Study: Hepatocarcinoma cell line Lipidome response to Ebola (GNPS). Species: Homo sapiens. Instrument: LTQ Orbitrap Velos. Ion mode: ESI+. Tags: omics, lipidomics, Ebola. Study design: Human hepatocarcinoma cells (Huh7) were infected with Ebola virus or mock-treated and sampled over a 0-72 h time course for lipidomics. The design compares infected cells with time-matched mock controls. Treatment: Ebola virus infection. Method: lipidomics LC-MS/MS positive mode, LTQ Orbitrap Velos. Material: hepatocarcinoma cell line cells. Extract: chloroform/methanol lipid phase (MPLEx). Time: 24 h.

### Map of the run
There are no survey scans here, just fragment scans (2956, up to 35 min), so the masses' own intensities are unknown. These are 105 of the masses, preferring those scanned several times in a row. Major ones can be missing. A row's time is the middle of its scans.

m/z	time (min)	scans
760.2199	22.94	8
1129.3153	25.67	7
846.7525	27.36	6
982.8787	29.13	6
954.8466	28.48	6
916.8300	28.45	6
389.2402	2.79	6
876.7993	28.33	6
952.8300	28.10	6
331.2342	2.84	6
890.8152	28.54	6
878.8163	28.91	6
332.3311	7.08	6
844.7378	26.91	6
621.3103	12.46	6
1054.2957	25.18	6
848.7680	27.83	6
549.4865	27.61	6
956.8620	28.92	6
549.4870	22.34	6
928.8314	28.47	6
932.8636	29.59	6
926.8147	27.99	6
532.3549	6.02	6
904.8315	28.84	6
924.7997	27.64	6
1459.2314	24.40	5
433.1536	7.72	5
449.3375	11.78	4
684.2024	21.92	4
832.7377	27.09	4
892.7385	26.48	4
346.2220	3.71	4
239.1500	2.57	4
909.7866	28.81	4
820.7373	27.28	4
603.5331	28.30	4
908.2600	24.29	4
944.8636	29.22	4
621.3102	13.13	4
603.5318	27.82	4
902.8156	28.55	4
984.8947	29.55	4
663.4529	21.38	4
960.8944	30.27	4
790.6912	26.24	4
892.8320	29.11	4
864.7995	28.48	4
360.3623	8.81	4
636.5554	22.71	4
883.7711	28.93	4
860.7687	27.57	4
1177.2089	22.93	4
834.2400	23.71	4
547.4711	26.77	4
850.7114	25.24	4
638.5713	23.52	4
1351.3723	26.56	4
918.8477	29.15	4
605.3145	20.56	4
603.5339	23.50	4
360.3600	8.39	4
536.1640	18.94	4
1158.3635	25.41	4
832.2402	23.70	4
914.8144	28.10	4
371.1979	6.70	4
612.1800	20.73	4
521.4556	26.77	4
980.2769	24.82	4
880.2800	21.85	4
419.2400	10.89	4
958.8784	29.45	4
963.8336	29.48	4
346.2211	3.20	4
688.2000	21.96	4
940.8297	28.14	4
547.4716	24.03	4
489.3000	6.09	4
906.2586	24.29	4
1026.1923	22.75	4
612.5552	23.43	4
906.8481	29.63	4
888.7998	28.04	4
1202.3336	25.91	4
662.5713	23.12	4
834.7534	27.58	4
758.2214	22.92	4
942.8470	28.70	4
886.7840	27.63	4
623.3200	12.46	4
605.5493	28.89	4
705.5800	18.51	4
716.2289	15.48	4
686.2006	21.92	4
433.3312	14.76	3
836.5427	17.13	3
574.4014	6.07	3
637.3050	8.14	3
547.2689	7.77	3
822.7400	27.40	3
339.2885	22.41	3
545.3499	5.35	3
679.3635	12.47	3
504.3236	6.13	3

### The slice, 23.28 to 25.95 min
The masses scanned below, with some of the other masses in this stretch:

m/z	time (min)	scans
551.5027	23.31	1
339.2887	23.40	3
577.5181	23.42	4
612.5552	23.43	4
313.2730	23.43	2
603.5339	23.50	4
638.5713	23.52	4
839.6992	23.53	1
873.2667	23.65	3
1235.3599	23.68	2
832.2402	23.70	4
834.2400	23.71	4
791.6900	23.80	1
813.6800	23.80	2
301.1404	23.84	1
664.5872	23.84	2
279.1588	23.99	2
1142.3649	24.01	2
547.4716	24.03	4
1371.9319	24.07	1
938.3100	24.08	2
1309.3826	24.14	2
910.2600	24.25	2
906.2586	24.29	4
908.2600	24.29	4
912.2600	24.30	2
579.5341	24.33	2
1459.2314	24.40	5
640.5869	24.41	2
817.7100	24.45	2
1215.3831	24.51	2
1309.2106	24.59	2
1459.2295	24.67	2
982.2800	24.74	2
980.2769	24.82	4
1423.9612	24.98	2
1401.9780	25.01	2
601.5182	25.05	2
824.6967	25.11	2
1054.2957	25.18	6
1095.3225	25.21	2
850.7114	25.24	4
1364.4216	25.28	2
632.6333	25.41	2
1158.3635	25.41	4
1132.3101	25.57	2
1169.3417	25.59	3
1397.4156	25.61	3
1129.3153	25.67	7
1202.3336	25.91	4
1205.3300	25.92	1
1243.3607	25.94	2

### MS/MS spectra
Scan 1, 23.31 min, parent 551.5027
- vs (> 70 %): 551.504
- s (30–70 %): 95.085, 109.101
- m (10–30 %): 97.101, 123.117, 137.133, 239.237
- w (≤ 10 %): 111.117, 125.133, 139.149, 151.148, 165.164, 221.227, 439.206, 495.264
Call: Ion formula C35H67O4+; adduct and structure open.
Peak assignments: 551.504: C35H67O4+ precursor; 239.237: C16H31O+; 221.227: C16H29+; 165.164: C12H21+; 151.148: C11H19+; 137.133: C10H17+; 125.133: C9H17+; 123.117: C9H15+; 111.117: C8H15+; 109.101: C8H13+; 97.101: C7H13+; 95.085: C7H11+

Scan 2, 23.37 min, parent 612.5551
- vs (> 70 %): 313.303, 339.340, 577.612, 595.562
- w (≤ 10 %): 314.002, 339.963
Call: Ion formula C37H74NO5+; adduct and structure open. This scan alone may not settle the call. Some main peaks are unassigned, so the spectrum may be mixed.

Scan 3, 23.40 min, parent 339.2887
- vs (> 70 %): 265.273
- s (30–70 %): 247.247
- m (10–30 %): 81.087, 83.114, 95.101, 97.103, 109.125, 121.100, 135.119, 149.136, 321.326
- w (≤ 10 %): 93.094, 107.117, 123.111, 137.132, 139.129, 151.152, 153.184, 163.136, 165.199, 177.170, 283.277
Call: Ion formula C21H39O3+; adduct and structure open. This scan alone may not settle the call. Some main peaks are unassigned, so the spectrum may be mixed.

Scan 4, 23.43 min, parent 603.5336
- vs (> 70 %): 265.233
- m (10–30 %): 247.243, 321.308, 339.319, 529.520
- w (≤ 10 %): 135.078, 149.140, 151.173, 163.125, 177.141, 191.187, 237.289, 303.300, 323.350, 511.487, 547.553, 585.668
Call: Tentative composition C39H71O4+.

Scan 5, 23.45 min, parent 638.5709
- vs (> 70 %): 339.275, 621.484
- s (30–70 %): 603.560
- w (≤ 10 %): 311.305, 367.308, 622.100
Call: Tentative composition C39H76NO5+.

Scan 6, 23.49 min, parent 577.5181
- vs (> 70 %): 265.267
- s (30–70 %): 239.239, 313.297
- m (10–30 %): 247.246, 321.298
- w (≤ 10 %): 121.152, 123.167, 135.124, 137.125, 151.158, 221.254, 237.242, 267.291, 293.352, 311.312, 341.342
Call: Ion formula C37H69O4+; adduct and structure open. This scan alone may not settle the call.

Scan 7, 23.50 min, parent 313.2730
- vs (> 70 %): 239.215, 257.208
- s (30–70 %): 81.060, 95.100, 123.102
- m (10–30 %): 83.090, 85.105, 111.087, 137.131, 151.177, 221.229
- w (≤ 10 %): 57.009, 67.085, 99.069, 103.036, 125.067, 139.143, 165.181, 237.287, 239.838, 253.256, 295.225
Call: Ion formula C19H37O3+; adduct and structure open. This scan alone may not settle the call. Some main peaks are unassigned, so the spectrum may be mixed.

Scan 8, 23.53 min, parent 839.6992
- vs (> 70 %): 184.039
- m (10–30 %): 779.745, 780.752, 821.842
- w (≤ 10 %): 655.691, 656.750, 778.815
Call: C49H96N2O6P+; most likely C49H95N2O6P as [M+H]+. No structure assigned. Class: Sphingolipids. This scan alone may not settle the call.
Peak assignments: 184.039: C11H6NO2+

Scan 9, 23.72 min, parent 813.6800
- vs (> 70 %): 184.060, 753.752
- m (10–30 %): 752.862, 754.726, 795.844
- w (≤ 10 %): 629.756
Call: Tentative composition C47H94N2O6P+. This scan alone may not settle the call. Some main peaks are unassigned, so the spectrum may be mixed.

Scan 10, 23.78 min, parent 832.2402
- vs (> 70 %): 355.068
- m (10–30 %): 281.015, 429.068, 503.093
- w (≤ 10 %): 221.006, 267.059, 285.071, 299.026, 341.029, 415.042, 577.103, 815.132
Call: Reads as siloxane background ion. This scan alone may not settle the call.

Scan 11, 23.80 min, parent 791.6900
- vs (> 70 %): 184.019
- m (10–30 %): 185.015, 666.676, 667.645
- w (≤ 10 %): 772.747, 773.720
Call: Tentative composition C45H94N2O6P+. What was isolated is the M+2 isotope of that ion.

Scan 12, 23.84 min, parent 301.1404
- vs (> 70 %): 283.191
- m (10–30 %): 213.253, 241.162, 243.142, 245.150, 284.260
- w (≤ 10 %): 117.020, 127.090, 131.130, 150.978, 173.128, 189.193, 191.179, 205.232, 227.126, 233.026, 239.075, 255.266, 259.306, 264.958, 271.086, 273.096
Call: Tentative composition C16H22NaO4+. This scan alone may not settle the call.

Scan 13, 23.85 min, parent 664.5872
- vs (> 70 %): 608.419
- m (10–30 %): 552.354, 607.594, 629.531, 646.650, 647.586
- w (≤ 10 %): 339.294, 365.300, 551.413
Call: Tentative composition C41H78NO5+. This scan alone may not settle the call. Some main peaks are unassigned, so the spectrum may be mixed.

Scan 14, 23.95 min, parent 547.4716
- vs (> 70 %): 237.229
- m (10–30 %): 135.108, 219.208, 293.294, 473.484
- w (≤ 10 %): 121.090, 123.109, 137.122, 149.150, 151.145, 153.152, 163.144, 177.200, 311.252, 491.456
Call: Tentative composition C35H63O4+. This scan alone may not settle the call. Some main peaks are unassigned, so the spectrum may be mixed.

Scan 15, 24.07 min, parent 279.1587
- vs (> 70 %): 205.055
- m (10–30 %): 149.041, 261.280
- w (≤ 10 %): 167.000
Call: Ion formula C16H23O4+; adduct and structure open. This scan alone may not settle the call. Some main peaks are unassigned, so the spectrum may be mixed.

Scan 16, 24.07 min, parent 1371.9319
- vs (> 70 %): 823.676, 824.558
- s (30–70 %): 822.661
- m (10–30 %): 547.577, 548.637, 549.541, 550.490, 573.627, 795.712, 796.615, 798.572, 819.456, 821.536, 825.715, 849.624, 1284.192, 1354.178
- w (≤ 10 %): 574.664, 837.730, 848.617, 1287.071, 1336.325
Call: Tentative composition C75H137O17P2+. Another ion of the same compound would help confirm this. Some main peaks are unassigned, so the spectrum may be mixed.

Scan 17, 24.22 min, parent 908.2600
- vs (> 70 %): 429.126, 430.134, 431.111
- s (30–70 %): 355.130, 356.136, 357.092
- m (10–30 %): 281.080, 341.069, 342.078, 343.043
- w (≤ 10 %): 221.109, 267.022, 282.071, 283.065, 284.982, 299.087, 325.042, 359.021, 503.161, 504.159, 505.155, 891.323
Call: Reads as siloxane background ion. This scan alone may not settle the call.

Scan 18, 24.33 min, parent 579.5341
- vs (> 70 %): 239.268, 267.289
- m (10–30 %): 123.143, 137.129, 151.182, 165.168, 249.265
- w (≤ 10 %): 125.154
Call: Ion formula C37H71O4+; adduct and structure open. This scan alone may not settle the call.

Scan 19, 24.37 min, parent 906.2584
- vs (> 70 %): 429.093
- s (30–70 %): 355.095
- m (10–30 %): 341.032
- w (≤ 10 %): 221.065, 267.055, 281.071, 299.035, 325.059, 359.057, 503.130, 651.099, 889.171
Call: Reads as siloxane background ion.

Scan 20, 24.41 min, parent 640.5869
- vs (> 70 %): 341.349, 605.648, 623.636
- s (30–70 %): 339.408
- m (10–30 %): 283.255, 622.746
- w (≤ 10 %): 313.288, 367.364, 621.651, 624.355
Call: Tentative composition C39H78NO5+. Some main peaks are unassigned, so the spectrum may be mixed.

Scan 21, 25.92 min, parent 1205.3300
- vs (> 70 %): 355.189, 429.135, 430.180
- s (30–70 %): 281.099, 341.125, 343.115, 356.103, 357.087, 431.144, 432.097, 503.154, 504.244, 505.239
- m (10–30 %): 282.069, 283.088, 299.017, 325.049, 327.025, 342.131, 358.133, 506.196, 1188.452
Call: Reads as siloxane background ion. This scan alone may not settle the call.

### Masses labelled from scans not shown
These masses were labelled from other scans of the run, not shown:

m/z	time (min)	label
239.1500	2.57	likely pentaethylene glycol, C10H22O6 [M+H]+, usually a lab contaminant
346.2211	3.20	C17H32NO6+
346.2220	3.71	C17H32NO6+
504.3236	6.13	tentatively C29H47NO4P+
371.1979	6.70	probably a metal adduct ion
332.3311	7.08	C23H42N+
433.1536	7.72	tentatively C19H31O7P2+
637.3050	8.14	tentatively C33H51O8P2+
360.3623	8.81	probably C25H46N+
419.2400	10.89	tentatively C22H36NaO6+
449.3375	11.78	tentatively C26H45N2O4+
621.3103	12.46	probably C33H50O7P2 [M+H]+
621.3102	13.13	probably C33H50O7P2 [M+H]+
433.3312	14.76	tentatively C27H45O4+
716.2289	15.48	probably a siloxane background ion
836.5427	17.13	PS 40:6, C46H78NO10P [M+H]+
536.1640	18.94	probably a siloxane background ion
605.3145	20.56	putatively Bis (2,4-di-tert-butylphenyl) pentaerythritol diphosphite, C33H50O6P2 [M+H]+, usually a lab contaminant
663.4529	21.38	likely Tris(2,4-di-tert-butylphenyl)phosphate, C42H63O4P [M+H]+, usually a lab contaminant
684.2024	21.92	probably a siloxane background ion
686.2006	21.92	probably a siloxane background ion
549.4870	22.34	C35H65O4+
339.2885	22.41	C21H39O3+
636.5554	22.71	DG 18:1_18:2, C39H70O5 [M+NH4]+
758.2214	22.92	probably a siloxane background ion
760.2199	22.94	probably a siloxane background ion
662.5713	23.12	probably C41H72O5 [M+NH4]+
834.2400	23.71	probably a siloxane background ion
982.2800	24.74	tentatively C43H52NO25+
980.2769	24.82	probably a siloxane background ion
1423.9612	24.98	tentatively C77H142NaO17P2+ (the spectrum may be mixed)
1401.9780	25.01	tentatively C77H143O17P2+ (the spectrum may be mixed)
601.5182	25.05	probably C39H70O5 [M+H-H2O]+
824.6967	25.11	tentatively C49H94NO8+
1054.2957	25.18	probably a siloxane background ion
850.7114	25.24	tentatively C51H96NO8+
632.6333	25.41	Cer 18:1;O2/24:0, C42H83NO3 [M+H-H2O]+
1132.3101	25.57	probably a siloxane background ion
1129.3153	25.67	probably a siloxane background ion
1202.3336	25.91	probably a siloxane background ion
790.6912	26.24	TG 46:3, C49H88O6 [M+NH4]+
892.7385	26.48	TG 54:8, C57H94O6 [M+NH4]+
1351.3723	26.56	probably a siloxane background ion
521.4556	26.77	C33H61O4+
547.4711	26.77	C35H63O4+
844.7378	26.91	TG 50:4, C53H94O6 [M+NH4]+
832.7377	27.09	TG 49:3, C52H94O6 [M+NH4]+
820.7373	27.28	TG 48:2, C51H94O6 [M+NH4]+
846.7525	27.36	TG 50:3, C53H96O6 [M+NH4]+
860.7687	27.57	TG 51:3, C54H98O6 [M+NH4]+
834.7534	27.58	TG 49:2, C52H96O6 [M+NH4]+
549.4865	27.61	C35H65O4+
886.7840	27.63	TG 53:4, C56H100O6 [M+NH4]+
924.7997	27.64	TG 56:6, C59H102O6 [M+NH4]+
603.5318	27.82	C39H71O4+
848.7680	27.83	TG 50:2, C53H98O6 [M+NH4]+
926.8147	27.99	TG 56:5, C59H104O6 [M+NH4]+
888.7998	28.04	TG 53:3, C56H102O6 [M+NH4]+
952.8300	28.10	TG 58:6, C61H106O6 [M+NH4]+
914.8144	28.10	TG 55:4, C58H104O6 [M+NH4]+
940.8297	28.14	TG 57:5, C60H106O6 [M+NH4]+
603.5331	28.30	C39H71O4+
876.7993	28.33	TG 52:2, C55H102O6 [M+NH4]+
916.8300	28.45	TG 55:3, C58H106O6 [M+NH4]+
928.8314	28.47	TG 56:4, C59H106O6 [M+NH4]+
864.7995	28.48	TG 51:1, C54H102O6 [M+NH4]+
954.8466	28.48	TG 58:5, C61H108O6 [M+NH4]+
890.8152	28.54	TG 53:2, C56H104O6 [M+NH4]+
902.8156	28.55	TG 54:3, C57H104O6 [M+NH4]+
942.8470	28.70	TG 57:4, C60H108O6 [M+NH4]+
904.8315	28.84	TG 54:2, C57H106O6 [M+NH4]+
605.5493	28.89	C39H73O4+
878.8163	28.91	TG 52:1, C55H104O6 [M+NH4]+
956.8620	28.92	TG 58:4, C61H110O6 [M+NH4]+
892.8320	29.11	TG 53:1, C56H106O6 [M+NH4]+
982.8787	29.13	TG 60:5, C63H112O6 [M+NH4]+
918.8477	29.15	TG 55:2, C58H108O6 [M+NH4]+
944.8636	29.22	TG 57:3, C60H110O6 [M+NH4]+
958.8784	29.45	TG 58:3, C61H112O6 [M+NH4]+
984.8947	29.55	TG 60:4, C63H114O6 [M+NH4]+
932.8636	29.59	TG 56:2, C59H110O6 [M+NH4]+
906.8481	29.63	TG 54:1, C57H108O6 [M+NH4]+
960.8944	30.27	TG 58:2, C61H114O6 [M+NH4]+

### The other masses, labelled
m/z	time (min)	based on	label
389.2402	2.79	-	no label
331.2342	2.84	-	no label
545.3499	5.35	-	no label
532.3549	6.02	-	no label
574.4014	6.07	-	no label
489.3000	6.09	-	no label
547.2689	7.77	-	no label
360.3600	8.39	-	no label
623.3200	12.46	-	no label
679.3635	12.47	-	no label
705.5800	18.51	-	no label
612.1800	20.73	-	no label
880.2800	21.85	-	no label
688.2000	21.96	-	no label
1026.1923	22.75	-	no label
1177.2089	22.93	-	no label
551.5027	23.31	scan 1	C35H67O4+
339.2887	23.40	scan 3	probably C21H39O3+ (the spectrum may be mixed)
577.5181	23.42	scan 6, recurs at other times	probably C37H69O4+ (perhaps background, or a peak's tail)
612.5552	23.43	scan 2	probably C37H74NO5+ (the spectrum may be mixed)
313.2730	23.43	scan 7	probably C19H37O3+ (the spectrum may be mixed)
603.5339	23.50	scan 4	tentatively C39H71O4+
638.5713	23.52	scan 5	tentatively C39H76NO5+
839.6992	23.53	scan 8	probably C49H95N2O6P [M+H]+
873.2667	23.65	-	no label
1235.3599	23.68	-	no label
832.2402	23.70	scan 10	probably a siloxane background ion
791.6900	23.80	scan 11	perhaps an isotope peak of C45H94N2O6P+
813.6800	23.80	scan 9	tentatively C47H94N2O6P+ (the spectrum may be mixed)
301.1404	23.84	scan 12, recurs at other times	tentatively C16H22NaO4+ (perhaps background, or a peak's tail)
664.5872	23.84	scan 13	tentatively C41H78NO5+ (the spectrum may be mixed)
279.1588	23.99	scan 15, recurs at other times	probably C16H23O4+ (the spectrum may be mixed) (perhaps background, or a peak's tail)
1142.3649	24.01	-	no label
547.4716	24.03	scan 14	tentatively C35H63O4+ (the spectrum may be mixed)
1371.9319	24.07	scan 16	tentatively C75H137O17P2+ (the spectrum may be mixed)
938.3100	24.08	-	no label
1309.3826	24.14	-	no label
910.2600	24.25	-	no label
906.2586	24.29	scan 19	probably a siloxane background ion
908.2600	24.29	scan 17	probably a siloxane background ion
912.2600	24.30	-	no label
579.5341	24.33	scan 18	probably C37H71O4+
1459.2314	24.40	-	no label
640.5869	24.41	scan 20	tentatively C39H78NO5+ (the spectrum may be mixed)
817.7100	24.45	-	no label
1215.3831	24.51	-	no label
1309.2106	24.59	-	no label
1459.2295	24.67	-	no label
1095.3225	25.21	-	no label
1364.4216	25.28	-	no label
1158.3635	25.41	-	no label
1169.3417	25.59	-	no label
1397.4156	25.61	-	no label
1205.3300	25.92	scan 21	probably a siloxane background ion
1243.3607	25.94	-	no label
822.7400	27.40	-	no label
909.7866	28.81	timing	probably [M+Na]+ of the molecule that gives 904.8315 (TG 54:2)
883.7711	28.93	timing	probably [M+Na]+ of the molecule that gives 878.8163 (TG 52:1)
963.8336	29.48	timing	probably [M+Na]+ of the molecule that gives 958.8784 (TG 58:3)

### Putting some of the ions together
- At 28.84 min, 2 masses probably come from one molecule, TG 54:2 (C57H106O6): 904.8315 [M+NH4]+ and 909.7866 [M+Na]+.
- At 28.91 min, 2 masses probably come from one molecule, TG 52:1 (C55H104O6): 878.8163 [M+NH4]+ and 883.7711 [M+Na]+.
- At 29.45 min, 2 masses probably come from one molecule, TG 58:3 (C61H112O6): 958.8784 [M+NH4]+ and 963.8336 [M+Na]+.